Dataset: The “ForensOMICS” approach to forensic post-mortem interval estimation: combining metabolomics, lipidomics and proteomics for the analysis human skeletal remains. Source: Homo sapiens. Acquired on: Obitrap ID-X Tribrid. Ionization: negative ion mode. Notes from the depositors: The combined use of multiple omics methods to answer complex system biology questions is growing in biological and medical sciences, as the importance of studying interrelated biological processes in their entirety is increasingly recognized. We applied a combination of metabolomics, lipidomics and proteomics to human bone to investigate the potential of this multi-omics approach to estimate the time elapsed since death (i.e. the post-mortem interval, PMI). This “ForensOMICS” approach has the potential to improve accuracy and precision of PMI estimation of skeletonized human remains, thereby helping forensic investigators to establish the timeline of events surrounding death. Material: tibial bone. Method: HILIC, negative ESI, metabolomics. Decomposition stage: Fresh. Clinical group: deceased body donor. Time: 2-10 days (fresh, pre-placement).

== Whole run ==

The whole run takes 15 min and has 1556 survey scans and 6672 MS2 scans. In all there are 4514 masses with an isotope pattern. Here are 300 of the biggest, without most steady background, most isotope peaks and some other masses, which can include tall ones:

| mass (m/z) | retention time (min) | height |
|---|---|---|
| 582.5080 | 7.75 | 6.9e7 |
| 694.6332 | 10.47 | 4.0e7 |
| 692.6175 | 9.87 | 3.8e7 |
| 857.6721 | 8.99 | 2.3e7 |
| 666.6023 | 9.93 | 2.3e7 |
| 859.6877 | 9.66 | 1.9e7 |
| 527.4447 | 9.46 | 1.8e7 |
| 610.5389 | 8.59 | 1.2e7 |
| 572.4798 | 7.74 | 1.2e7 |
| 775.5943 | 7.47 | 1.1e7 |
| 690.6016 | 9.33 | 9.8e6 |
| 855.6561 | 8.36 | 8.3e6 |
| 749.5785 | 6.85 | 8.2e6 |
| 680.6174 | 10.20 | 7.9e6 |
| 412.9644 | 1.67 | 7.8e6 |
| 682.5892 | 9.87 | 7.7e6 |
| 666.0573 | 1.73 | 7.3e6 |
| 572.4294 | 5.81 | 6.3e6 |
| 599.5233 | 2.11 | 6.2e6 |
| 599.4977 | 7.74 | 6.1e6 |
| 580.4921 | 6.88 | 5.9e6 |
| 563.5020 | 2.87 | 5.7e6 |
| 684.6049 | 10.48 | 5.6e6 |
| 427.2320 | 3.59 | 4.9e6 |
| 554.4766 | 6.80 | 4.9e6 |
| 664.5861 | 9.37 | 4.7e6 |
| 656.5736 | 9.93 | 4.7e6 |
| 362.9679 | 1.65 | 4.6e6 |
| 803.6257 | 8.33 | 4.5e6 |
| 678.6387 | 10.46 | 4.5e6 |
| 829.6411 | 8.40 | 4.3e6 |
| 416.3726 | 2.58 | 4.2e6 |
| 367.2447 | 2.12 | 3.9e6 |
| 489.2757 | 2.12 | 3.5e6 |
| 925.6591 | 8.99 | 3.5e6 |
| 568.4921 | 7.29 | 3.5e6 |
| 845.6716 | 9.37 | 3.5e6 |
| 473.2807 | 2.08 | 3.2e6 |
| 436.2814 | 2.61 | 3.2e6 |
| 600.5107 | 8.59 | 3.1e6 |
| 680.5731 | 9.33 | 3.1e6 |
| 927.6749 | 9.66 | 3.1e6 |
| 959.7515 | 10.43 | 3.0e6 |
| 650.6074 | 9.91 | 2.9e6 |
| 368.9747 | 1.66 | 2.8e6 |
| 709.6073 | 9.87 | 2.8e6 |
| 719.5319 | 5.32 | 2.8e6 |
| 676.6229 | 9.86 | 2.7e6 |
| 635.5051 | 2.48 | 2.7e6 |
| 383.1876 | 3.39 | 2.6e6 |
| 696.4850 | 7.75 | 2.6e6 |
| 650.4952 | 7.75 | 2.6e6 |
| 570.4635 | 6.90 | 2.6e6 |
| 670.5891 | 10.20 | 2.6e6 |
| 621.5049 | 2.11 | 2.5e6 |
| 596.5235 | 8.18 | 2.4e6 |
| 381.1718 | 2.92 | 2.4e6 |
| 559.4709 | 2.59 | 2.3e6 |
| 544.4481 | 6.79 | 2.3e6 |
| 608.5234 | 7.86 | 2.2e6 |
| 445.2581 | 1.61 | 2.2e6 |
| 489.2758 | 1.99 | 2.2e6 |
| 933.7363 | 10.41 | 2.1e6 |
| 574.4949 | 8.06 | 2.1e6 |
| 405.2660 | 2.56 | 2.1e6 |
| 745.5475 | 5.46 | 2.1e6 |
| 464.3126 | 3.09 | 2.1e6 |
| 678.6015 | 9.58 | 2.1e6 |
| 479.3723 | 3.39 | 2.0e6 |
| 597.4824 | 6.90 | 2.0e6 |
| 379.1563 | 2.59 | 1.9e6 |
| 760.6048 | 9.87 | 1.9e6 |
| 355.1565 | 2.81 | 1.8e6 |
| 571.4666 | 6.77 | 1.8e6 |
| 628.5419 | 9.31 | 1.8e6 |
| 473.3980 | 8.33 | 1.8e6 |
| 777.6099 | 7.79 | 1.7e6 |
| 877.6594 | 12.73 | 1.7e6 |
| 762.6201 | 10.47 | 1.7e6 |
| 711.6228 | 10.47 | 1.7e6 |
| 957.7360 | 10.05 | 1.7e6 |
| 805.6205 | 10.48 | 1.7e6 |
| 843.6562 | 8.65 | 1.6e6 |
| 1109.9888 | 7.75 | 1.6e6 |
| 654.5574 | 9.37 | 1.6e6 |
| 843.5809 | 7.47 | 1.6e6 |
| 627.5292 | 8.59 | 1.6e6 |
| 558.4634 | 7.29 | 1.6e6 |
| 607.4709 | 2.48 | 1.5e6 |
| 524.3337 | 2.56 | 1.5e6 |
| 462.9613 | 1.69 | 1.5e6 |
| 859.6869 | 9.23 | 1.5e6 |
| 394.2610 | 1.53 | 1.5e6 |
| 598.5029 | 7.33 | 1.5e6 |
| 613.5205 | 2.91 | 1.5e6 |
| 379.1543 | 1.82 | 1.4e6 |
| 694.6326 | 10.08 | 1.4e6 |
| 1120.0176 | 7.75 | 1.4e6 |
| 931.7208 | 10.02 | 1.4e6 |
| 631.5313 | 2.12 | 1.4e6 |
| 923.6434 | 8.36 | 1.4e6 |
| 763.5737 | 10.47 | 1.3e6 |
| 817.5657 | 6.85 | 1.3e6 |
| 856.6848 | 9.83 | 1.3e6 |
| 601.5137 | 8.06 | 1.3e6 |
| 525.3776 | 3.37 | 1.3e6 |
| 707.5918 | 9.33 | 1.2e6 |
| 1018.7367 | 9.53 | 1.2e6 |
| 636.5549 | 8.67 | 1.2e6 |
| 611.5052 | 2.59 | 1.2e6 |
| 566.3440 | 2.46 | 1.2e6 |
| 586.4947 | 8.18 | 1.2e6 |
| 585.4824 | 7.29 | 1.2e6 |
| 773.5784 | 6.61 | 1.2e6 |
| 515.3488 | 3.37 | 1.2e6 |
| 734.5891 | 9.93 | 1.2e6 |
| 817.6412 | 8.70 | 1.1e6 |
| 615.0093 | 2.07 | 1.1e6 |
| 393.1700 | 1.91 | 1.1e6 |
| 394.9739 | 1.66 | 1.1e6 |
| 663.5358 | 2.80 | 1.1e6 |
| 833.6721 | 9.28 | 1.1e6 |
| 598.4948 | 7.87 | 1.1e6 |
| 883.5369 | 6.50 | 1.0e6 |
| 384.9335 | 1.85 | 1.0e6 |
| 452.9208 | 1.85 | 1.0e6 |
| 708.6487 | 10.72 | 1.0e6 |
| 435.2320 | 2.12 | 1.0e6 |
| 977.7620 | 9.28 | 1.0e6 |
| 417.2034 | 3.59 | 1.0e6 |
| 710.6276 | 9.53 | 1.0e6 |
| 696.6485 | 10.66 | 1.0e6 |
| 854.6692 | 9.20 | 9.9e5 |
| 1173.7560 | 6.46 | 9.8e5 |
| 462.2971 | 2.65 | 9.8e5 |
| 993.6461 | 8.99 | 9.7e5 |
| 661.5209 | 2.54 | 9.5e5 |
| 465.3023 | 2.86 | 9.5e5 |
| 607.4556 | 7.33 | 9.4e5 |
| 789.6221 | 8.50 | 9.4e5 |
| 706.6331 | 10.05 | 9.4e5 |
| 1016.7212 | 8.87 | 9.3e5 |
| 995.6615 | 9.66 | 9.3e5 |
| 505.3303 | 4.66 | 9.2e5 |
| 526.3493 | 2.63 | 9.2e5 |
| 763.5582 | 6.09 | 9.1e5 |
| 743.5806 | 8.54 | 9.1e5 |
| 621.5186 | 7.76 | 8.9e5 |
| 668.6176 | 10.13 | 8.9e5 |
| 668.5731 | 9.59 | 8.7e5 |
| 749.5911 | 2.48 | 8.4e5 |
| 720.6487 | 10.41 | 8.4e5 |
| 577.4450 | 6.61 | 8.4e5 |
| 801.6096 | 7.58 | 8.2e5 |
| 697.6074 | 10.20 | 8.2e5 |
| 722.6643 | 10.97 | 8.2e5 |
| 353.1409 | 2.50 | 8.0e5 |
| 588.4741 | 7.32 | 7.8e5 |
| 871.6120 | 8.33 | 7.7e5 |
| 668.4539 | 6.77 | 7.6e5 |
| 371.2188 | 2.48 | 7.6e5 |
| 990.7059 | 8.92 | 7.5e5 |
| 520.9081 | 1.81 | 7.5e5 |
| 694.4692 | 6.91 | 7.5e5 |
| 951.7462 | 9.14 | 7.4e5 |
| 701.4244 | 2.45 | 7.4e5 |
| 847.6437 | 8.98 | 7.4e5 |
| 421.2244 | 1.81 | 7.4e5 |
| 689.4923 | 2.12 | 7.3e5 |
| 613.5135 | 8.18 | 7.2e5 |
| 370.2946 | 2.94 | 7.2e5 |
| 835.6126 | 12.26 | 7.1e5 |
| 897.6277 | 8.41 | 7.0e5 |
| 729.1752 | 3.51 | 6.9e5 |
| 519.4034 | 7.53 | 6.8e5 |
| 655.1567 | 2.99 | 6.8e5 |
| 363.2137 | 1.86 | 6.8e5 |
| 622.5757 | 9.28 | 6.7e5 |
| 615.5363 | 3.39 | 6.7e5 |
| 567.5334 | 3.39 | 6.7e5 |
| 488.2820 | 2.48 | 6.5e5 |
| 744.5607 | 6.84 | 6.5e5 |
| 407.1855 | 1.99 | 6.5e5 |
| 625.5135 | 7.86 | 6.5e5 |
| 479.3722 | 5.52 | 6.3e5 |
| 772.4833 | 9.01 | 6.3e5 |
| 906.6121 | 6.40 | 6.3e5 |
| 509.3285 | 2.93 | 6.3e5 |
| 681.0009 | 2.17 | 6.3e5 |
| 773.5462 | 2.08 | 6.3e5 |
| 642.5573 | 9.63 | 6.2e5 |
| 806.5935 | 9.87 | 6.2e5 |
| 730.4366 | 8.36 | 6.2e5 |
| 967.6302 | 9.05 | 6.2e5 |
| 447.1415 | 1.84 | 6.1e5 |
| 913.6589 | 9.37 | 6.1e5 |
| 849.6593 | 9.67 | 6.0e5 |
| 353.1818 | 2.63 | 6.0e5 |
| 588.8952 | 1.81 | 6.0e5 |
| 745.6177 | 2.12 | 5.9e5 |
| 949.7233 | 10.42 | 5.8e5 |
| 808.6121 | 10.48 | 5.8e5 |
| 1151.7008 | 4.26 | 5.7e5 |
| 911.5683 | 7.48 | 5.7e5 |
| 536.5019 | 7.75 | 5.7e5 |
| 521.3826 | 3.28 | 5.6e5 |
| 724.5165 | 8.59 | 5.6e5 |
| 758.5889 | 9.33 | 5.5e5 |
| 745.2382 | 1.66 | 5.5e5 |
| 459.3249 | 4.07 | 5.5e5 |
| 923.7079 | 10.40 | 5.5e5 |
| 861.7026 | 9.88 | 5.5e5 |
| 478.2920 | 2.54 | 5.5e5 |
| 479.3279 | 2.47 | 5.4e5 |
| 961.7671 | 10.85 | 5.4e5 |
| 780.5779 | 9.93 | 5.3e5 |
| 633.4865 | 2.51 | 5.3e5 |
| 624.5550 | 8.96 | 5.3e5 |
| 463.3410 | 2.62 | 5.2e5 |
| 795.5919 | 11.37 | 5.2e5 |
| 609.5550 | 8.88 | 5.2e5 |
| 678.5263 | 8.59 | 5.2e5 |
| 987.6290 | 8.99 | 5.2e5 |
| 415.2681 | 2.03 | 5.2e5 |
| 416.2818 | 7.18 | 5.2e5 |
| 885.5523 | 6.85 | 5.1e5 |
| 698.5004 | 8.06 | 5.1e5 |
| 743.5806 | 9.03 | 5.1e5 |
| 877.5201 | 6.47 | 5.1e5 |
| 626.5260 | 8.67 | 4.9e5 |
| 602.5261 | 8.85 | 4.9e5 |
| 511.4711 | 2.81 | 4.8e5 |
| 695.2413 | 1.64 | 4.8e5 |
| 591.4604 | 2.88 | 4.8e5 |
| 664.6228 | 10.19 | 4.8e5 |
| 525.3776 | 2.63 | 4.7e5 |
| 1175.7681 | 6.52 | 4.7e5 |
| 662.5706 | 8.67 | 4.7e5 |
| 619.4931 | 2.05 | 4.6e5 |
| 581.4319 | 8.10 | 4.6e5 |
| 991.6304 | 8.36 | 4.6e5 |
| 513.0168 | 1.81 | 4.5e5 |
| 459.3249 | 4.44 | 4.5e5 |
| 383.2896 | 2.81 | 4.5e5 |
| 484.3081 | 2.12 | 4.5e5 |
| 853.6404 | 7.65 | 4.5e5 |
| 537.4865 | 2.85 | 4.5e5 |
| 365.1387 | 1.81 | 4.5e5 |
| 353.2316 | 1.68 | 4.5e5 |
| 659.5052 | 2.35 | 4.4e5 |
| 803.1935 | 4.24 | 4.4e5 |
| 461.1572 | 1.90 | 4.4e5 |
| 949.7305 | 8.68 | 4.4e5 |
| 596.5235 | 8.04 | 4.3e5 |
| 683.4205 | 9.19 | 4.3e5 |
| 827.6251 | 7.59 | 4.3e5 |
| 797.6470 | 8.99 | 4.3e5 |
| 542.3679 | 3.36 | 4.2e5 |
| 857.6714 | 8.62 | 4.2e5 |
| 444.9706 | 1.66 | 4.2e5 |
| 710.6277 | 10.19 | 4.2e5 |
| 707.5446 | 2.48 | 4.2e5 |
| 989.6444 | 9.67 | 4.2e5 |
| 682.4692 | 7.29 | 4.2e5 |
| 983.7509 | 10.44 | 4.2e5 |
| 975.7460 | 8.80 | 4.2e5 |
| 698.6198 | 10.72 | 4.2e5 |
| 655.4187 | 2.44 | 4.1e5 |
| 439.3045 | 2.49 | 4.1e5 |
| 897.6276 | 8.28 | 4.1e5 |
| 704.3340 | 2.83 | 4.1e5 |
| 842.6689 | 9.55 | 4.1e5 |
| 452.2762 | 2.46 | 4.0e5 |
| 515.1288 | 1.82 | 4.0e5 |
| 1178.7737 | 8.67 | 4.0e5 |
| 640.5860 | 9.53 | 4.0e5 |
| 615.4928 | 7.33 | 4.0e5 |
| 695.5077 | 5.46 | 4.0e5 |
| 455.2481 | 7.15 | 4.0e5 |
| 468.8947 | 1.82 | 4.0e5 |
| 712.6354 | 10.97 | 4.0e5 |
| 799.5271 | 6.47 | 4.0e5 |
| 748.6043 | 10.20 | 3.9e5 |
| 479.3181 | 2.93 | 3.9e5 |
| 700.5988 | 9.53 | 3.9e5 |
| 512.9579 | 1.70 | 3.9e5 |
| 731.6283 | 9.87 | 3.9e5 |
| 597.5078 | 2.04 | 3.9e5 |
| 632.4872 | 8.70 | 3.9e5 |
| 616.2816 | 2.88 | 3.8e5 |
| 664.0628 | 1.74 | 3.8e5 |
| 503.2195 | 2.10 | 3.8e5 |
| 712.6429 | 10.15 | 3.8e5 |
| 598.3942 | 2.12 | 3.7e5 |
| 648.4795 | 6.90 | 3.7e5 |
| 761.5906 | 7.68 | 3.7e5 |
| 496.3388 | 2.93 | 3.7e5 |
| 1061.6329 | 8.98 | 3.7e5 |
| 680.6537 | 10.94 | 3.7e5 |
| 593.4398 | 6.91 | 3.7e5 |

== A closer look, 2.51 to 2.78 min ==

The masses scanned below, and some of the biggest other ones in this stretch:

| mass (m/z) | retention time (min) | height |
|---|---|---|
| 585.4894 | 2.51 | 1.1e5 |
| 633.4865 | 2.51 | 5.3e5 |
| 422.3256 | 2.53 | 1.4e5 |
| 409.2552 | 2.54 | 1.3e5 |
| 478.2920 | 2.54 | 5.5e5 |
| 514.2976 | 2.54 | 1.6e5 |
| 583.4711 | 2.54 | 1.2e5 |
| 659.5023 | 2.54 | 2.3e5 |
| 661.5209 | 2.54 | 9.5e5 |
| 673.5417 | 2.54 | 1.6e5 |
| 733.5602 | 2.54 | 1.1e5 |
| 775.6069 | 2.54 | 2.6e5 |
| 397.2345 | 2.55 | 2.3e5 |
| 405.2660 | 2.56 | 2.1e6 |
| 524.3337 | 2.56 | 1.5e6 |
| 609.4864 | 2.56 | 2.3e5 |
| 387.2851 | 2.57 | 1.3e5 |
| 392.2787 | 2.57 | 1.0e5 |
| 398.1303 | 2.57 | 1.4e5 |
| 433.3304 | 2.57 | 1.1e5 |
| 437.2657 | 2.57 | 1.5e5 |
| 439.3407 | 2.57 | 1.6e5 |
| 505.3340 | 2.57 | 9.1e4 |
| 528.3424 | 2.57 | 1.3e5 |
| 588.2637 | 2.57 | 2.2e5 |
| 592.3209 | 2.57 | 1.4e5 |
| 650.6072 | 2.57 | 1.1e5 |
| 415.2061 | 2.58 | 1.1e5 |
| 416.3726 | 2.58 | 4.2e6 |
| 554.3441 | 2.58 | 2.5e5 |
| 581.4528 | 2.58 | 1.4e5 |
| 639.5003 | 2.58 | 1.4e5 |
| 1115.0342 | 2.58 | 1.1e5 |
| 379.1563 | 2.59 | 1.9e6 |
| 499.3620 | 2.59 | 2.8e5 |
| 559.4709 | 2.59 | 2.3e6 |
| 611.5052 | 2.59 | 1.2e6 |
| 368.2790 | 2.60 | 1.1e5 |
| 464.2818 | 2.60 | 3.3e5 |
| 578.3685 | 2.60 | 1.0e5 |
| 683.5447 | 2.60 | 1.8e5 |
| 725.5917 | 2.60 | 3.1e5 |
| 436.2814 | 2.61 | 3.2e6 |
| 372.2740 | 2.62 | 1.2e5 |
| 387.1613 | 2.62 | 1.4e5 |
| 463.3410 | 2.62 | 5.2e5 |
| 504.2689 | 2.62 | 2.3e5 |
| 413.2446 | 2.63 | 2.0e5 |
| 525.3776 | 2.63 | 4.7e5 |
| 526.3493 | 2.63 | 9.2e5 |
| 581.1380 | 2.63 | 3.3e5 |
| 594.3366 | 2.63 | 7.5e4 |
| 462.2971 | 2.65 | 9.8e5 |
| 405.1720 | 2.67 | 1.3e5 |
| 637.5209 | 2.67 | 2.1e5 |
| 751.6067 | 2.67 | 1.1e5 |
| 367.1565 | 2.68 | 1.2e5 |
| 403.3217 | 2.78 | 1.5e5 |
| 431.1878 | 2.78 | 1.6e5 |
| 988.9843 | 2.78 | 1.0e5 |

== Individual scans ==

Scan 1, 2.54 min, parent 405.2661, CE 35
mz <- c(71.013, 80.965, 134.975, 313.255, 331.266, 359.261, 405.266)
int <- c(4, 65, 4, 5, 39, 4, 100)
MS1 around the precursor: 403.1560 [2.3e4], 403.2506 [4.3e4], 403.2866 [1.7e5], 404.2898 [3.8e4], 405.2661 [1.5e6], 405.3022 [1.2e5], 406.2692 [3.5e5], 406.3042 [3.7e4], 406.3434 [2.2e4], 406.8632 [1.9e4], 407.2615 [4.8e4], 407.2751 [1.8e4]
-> Precursor loses C2H2O3 to 331.266. Formula candidates: C21H41O5S-, score 0.42.

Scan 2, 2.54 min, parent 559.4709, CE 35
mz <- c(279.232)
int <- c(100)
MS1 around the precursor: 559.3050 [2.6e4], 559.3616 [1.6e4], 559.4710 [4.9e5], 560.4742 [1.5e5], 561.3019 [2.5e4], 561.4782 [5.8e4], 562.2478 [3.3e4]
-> Ion formula C36H63O4-; adduct and structure open. This scan alone may not settle the call. (p = 0.97).
Fragment ions: 279.232: C18H31O2-

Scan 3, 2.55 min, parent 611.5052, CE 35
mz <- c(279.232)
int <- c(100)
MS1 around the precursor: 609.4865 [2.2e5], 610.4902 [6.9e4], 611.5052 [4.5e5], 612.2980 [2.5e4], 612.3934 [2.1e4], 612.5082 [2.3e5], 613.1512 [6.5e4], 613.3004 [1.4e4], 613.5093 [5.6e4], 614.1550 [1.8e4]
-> Best ion formula, uncertain: C40H67O4-. (p = 0.85).
Fragment ions: 279.232: C18H31O2-

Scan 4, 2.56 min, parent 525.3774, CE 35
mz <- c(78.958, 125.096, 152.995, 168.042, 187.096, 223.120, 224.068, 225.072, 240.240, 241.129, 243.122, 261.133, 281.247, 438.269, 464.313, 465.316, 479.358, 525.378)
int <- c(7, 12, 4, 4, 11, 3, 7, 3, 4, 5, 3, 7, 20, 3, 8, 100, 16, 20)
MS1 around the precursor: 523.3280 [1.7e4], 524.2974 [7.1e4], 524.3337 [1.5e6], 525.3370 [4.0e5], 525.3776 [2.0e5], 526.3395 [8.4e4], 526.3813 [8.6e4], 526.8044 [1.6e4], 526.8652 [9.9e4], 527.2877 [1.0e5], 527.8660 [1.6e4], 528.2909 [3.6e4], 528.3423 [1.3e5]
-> Ion formula C30H53O7-; adduct and structure open. (p = 0.96).
Fragment ions: 125.096: C8H13O- | 187.096: C9H15O4- | 241.129: C9H21O7- | 261.133: C12H21O6- | 281.247: C18H33O2- | 465.316: C27H45O6- loss of C3H8O | 525.378: precursor

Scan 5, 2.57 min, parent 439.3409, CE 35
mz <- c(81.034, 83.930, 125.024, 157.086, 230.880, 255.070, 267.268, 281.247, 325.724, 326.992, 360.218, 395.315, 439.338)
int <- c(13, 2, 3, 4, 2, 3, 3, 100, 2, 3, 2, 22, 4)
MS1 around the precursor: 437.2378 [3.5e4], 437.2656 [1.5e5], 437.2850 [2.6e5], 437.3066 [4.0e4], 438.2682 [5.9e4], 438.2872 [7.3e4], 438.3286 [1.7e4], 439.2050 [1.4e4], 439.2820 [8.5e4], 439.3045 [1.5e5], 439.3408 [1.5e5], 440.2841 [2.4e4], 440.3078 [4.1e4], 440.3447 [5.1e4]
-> Ion formula C26H47O5-; adduct and structure open. Another ion of the same compound would help confirm this. (p = 0.98).
Fragment ions: 81.034: C5H5O- | 157.086: C8H13O3- | 281.247: C18H33O2- | 395.315: C24H43O4- loss of C2H4O | 439.338: precursor

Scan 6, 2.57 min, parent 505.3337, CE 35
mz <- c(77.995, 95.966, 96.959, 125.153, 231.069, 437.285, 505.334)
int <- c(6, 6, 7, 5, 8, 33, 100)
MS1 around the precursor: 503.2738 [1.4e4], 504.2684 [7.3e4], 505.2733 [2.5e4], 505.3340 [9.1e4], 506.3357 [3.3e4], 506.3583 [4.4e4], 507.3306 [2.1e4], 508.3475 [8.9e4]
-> Formula candidates: C30H49O4S-, score 0.47.

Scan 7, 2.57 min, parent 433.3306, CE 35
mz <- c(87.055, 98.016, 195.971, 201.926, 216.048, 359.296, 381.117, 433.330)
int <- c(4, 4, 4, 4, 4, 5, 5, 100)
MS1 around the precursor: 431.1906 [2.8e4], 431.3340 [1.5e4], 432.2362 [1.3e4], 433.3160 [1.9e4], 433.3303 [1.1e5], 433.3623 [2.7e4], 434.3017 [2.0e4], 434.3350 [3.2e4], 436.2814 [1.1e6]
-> Best ion formula, uncertain: C27H45O4-. This scan alone may not settle the call.

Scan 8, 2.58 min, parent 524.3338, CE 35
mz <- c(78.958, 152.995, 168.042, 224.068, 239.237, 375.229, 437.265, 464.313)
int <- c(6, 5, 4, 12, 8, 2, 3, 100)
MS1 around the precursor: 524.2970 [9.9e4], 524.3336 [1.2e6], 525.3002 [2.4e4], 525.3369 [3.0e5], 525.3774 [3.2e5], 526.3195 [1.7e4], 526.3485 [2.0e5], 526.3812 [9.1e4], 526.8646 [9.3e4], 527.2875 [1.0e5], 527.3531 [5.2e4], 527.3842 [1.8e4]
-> Ion C25H51NO8P-, likely [M+HCOO]- of C24H50NO6P; structure open. (p = 0.97).
Fragment ions: 78.958: O3P- | 152.995: C3H6O5P- | 224.068: C7H15NO5P- | 239.237: C16H31O- | 464.313: C23H47NO6P- loss of C2H4O2

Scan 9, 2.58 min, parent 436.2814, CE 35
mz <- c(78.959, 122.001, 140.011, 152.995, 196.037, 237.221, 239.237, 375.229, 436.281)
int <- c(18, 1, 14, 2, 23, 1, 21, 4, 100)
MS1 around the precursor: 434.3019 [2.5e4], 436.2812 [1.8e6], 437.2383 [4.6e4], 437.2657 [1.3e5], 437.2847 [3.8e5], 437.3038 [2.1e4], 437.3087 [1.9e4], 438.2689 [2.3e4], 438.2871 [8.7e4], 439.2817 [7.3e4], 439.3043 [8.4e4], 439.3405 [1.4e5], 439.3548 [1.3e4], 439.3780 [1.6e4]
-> Ion formula C21H43NO6P-; adduct and structure open. (p = 1.00).
Fragment ions: 78.959: O3P- | 140.011: C2H7NO4P- | 152.995: C3H6O5P- | 196.037: C5H11NO5P- | 237.221: C16H29O- | 239.237: C16H31O- | 375.229: C19H36O5P- loss of C2H7NO | 436.281: precursor

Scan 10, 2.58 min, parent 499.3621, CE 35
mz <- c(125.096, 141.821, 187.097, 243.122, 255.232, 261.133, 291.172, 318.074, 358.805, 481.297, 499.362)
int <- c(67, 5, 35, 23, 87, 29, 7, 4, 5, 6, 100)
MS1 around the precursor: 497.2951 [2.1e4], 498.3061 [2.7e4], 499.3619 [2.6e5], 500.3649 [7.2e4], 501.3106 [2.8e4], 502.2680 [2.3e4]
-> Ion formula C28H51O7-; adduct and structure open. (p = 1.00).
Fragment ions: 125.096: C8H13O- | 187.097: C9H15O4- | 243.122: C12H19O5- | 255.232: C16H31O2- | 261.133: C12H21O6- | 499.362: precursor

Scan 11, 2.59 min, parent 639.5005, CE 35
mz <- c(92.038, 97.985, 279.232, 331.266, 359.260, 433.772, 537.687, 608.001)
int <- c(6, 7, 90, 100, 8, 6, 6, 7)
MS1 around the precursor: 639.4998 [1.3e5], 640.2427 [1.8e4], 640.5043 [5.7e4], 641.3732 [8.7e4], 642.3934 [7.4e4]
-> Ion C41H67O5-, likely [M-H]- of C41H68O5; structure open. This scan alone may not settle the call. (p = 0.70).
Fragment ions: 279.232: C18H31O2- | 331.266: C22H35O2- | 359.260: C23H35O3-

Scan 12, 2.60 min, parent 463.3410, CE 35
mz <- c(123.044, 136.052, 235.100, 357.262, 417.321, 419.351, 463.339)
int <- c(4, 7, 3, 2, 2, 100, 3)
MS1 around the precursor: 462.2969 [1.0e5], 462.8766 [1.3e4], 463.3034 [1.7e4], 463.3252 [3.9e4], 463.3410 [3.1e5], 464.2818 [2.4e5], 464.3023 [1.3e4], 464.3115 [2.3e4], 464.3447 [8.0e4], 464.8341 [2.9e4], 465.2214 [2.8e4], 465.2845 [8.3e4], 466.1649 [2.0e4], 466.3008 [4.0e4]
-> Ion formula C28H47O5-; adduct and structure open. (p = 0.98).
Fragment ions: 123.044: C7H7O2- | 419.351: C27H47O3- loss of CO2 | 463.339: precursor

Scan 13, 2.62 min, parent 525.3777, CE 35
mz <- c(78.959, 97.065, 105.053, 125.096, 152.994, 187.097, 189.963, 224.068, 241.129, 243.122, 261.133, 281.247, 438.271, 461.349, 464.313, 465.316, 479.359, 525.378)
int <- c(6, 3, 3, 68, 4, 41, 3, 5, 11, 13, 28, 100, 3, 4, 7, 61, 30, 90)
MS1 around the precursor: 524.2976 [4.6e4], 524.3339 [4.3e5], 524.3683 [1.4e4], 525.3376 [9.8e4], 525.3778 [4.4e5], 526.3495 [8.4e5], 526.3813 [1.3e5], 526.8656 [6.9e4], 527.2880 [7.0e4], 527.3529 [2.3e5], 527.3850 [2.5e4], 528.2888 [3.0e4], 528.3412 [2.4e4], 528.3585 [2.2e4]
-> Ion formula C30H53O7-; adduct and structure open. (p = 0.96).
Fragment ions: 125.096: C8H13O- | 187.097: C9H15O4- | 241.129: C9H21O7- | 243.122: C12H19O5- | 261.133: C12H21O6- | 281.247: C18H33O2- | 461.349: C25H49O7- loss of C5H4 | 465.316: C27H45O6- loss of C3H8O | 525.378: precursor

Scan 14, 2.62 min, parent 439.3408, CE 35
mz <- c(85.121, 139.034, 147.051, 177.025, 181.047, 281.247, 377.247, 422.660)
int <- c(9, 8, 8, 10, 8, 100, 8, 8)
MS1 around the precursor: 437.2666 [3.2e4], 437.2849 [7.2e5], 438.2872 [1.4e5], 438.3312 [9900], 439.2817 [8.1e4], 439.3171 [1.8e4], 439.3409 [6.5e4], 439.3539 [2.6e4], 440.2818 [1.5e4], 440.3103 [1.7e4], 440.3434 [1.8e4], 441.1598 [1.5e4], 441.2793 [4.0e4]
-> Ion formula C26H47O5-; adduct and structure open. Another ion of the same compound would help confirm this. (p = 0.98).
Fragment ions: 281.247: C18H33O2-

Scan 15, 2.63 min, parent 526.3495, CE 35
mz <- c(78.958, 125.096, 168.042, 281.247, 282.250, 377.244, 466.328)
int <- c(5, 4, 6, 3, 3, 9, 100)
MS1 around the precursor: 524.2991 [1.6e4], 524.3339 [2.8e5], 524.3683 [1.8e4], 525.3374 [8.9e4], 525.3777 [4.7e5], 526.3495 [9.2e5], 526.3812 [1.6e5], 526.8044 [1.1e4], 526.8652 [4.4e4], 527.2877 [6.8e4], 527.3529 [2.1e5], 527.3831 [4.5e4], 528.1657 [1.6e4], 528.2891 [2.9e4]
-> Ion C25H53NO8P-, likely [M+HCOO]- of C24H52NO6P; structure open. (p = 0.99).
Fragment ions: 78.958: O3P- | 168.042: C4H11NO4P- | 377.244: C19H38O5P- | 466.328: C23H49NO6P- loss of C2H4O2

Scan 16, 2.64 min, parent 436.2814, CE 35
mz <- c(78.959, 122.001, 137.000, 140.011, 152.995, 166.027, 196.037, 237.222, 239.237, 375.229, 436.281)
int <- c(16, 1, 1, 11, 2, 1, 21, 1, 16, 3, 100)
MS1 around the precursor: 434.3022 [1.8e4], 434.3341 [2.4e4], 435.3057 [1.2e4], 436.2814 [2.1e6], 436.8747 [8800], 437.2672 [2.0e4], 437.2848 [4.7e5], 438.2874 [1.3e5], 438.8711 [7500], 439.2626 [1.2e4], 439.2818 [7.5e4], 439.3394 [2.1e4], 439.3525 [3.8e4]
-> Ion formula C21H43NO6P-; adduct and structure open. (p = 1.00).
Fragment ions: 78.959: O3P- | 122.001: C2H5NO3P- | 140.011: C2H7NO4P- | 152.995: C3H6O5P- | 196.037: C5H11NO5P- | 239.237: C16H31O- | 375.229: C19H36O5P- loss of C2H7NO | 436.281: precursor

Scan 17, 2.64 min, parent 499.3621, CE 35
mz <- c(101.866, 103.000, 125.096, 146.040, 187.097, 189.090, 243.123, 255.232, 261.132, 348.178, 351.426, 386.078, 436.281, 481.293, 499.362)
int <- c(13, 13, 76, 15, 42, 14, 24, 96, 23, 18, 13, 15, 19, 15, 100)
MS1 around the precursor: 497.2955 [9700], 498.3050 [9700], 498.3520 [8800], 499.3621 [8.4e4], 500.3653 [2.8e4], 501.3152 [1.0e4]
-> Ion formula C28H51O7-; adduct and structure open. (p = 1.00). Likely class: Glycerolipids.
Fragment ions: 125.096: C8H13O- | 187.097: C9H15O4- | 189.090: C12H13O2- | 243.123: C12H19O5- | 255.232: C16H31O2- | 261.132: C12H21O6- | 499.362: precursor

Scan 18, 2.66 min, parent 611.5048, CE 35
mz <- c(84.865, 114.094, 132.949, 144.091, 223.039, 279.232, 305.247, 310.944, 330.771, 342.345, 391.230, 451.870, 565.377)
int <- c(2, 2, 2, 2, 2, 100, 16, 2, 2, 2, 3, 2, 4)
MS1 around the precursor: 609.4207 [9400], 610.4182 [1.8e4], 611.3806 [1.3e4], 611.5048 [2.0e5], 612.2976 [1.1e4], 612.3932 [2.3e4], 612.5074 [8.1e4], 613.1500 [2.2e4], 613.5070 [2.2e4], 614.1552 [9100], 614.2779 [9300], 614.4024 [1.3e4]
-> Ion C40H67O4-, likely [M-H]- of C40H68O4; structure open. (p = 0.95).
Fragment ions: 279.232: C18H31O2- | 305.247: C20H33O2-
Structure candidates for C40H68O4 [M-H]-, most likely first: CCCCCC=CCC=CCC=CC(CCCCCCCC(=O)O)OC(=O)CCCCCCCC=CCC=CCCCCC: 0.29 | CCCCCC=CCC=CCCCCCCCC(=O)OCC=CCOC(=O)CCCCCCCC=CCC=CCCCCC: 0.04 | CCC=CCC=CCC=CCC=CCCCCCCCCC(=O)OC(C=CCCCCCCCC)CCCCCCC(=O)O: 0.04 | other: 0.63

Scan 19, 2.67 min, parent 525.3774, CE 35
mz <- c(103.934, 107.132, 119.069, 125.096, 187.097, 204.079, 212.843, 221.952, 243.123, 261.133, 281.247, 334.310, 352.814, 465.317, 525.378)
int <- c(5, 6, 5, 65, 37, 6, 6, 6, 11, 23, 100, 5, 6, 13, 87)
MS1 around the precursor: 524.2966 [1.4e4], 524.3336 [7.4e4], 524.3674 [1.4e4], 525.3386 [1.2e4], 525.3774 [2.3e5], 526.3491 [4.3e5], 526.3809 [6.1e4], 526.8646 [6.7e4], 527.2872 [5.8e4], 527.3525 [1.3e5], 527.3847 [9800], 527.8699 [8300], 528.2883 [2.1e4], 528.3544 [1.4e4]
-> Ion formula C30H53O7-; adduct and structure open. (p = 1.00).
Fragment ions: 125.096: C8H13O- | 187.097: C9H15O4- | 243.123: C12H19O5- | 261.133: C12H21O6- | 281.247: C18H33O2- | 465.317: C27H45O6- loss of C3H8O | 525.378: precursor

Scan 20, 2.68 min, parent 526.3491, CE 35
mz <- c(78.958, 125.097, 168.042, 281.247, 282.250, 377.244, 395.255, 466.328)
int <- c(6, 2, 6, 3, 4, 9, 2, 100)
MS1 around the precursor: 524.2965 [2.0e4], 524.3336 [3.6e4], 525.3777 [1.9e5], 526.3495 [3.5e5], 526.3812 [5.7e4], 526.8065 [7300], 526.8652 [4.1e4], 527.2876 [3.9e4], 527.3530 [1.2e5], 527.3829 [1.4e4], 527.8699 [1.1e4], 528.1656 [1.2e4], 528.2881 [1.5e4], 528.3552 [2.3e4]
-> Ion C25H53NO8P-, likely [M+HCOO]- of C24H52NO6P; structure open. (p = 0.98). Likely class: Glycerophospholipids.
Fragment ions: 78.958: O3P- | 168.042: C4H11NO4P- | 377.244: C19H38O5P- | 466.328: C23H49NO6P- loss of C2H4O2

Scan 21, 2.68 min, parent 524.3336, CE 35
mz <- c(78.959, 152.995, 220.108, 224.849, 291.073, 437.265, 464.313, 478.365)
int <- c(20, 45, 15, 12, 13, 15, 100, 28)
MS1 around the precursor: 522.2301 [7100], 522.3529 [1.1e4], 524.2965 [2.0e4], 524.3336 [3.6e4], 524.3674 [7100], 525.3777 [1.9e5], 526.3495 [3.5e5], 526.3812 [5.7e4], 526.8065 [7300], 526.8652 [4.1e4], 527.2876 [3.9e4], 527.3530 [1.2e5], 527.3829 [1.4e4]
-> A weak lead: LPC O-16:1, C24H50NO6P, [M+HCOO]-. (p = 0.58).
Fragment ions: 78.959: O3P- | 152.995: C3H6O5P- | 437.265: C21H42O7P- loss of C4H9NO | 464.313: C23H47NO6P- loss of C2H4O2

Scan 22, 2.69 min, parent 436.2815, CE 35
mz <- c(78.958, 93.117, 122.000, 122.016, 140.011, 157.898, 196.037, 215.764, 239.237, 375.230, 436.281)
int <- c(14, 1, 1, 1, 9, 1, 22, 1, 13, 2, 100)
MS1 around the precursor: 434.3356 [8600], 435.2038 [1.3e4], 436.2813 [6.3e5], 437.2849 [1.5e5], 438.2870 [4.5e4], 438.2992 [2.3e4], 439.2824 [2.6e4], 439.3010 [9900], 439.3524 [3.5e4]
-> Ion formula C21H43NO6P-; adduct and structure open. (p = 1.00).
Fragment ions: 78.958: O3P- | 122.000: C2H5NO3P- | 140.011: C2H7NO4P- | 196.037: C5H11NO5P- | 239.237: C16H31O- | 375.230: C19H36O5P- loss of C2H7NO | 436.281: precursor

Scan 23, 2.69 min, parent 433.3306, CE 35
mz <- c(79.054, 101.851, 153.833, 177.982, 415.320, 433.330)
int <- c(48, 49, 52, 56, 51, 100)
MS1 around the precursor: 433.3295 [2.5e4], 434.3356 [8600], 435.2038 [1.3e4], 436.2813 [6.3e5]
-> Best ion formula, uncertain: C27H45O4-. This scan alone may not settle the call.

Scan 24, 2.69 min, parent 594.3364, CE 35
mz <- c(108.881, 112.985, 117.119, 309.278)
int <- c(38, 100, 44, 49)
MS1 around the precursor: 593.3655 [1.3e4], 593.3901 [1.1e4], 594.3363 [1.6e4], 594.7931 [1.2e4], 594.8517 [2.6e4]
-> Elutes with scan 15, and the two masses fit one molecule, C24H52NO6P, as [M+HCOO]- there and [M+HCOO+HCOONa]- here. The ion is then C26H54NNaO10P-.
Fragment ions: 112.985: C2H2NaO4-

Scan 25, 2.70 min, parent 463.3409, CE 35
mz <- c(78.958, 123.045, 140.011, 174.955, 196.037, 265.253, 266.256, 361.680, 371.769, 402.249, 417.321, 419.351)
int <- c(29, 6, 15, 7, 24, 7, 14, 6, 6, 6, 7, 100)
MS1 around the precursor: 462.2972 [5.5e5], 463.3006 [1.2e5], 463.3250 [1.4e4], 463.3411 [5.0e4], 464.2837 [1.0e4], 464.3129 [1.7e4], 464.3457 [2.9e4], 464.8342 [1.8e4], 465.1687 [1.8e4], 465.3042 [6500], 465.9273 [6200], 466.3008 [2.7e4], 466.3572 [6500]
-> Best ion formula, uncertain: C28H47O5-. This scan alone may not settle the call. (p = 0.85) The spectrum may be mixed.
Fragment ions: 123.045: C7H7O2- | 265.253: C18H33O- | 419.351: C27H47O3- loss of CO2

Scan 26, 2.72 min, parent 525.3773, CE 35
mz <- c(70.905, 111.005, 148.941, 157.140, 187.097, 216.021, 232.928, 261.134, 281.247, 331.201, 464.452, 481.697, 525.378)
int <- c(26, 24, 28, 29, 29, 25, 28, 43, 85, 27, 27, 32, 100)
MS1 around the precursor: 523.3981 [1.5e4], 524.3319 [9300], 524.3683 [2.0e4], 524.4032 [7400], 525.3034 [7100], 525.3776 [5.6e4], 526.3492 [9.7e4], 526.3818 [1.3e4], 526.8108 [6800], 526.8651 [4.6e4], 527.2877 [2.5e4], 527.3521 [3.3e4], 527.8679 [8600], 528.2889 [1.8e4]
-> Ion formula C30H53O7-; adduct and structure open. This scan alone may not settle the call.

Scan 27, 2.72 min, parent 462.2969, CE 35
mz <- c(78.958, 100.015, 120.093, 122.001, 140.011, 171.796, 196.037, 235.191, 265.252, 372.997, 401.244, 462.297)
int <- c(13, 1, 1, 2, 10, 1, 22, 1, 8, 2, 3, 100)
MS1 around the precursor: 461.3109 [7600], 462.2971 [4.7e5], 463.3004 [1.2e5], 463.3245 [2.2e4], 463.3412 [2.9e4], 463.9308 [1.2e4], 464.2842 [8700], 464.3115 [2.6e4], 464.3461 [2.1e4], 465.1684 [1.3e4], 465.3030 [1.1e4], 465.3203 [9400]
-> Ion formula C23H45NO6P-; adduct and structure open. (p = 1.00).
Fragment ions: 78.958: O3P- | 122.001: C2H5NO3P- | 140.011: C2H7NO4P- | 196.037: C5H11NO5P- | 265.252: C18H33O- | 401.244: C21H38O5P- loss of C2H7NO | 462.297: precursor

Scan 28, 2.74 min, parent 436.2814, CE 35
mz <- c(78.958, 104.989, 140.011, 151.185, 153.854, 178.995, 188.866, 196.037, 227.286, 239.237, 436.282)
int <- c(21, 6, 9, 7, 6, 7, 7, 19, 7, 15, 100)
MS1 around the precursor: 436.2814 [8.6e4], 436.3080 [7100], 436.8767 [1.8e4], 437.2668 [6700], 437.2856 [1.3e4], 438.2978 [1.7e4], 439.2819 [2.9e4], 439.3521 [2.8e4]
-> Ion formula C21H43NO6P-; adduct and structure open. (p = 1.00).
Fragment ions: 78.958: O3P- | 140.011: C2H7NO4P- | 196.037: C5H11NO5P- | 239.237: C16H31O- | 436.282: precursor

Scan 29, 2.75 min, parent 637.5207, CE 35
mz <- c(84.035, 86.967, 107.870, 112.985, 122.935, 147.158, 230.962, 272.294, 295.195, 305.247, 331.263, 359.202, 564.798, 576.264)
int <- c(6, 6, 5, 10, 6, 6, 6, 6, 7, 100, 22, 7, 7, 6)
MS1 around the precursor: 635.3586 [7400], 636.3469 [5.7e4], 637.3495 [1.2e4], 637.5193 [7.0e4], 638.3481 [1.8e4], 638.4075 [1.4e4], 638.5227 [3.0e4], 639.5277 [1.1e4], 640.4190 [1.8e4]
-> Best ion formula, uncertain: C42H69O4-. (p = 0.55).
Fragment ions: 305.247: C20H33O2- | 331.263: C22H35O2-

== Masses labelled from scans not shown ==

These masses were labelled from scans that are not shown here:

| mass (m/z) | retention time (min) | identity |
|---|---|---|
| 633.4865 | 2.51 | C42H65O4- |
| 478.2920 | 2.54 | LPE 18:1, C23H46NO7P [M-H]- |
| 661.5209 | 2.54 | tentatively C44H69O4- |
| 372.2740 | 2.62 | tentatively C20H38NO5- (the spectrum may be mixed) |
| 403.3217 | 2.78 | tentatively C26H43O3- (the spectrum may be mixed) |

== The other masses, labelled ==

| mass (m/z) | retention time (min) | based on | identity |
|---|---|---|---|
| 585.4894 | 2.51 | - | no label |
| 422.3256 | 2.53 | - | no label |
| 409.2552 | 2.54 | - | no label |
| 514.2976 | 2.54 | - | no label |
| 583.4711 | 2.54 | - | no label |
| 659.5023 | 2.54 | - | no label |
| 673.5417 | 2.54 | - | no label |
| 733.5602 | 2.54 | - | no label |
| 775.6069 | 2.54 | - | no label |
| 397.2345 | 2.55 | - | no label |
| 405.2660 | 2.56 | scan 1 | no label |
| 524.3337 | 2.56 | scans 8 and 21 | tentatively LPC O-16:1, C24H50NO6P [M+HCOO]- |
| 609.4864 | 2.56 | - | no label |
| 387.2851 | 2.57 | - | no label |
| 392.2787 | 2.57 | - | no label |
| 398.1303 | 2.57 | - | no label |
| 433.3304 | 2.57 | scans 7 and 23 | tentatively C27H45O4- |
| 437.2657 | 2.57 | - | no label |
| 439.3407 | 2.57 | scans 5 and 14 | probably C26H47O5- |
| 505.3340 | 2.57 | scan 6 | no label |
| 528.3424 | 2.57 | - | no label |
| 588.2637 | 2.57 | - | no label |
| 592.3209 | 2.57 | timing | probably [M+HCOO+HCOONa]- of the molecule that gives 524.3337 (tentatively LPC O-16:1) |
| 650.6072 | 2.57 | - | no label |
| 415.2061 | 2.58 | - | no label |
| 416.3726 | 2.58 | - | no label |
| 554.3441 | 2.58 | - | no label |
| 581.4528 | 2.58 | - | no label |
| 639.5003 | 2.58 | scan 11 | probably C41H68O5 [M-H]- |
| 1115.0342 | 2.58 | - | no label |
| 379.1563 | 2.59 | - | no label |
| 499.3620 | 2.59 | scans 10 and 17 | C28H51O7- |
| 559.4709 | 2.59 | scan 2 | probably C36H63O4- |
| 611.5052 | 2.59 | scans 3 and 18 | probably C40H68O4 [M-H]- |
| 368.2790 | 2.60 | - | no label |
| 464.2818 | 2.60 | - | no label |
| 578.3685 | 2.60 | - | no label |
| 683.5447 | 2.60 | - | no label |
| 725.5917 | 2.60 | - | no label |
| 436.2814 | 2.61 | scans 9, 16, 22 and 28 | C21H43NO6P- |
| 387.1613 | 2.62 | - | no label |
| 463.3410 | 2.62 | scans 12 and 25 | C28H47O5- |
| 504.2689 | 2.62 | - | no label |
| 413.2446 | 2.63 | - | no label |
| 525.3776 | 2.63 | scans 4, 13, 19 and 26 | C30H53O7- |
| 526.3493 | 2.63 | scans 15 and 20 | probably C24H52NO6P [M+HCOO]- |
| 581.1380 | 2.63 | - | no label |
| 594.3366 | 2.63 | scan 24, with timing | probably [M+HCOO+HCOONa]- of the molecule that gives 526.3493 (C24H52NO6P) |
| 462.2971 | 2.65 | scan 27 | C23H45NO6P- |
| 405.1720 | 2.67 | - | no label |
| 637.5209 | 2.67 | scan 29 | tentatively C42H69O4- |
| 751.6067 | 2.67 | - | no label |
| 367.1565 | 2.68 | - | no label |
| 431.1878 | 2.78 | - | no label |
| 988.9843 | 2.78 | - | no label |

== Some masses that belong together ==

- At 2.56 min, 2 masses probably come from one molecule, tentatively LPC O-16:1 (C24H50NO6P): 524.3337 [M+HCOO]- and 592.3209 [M+HCOO+HCOONa]-.
- At 2.63 min, 2 masses probably come from one molecule, C24H52NO6P: 526.3493 [M+HCOO]- and 594.3366 [M+HCOO+HCOONa]-.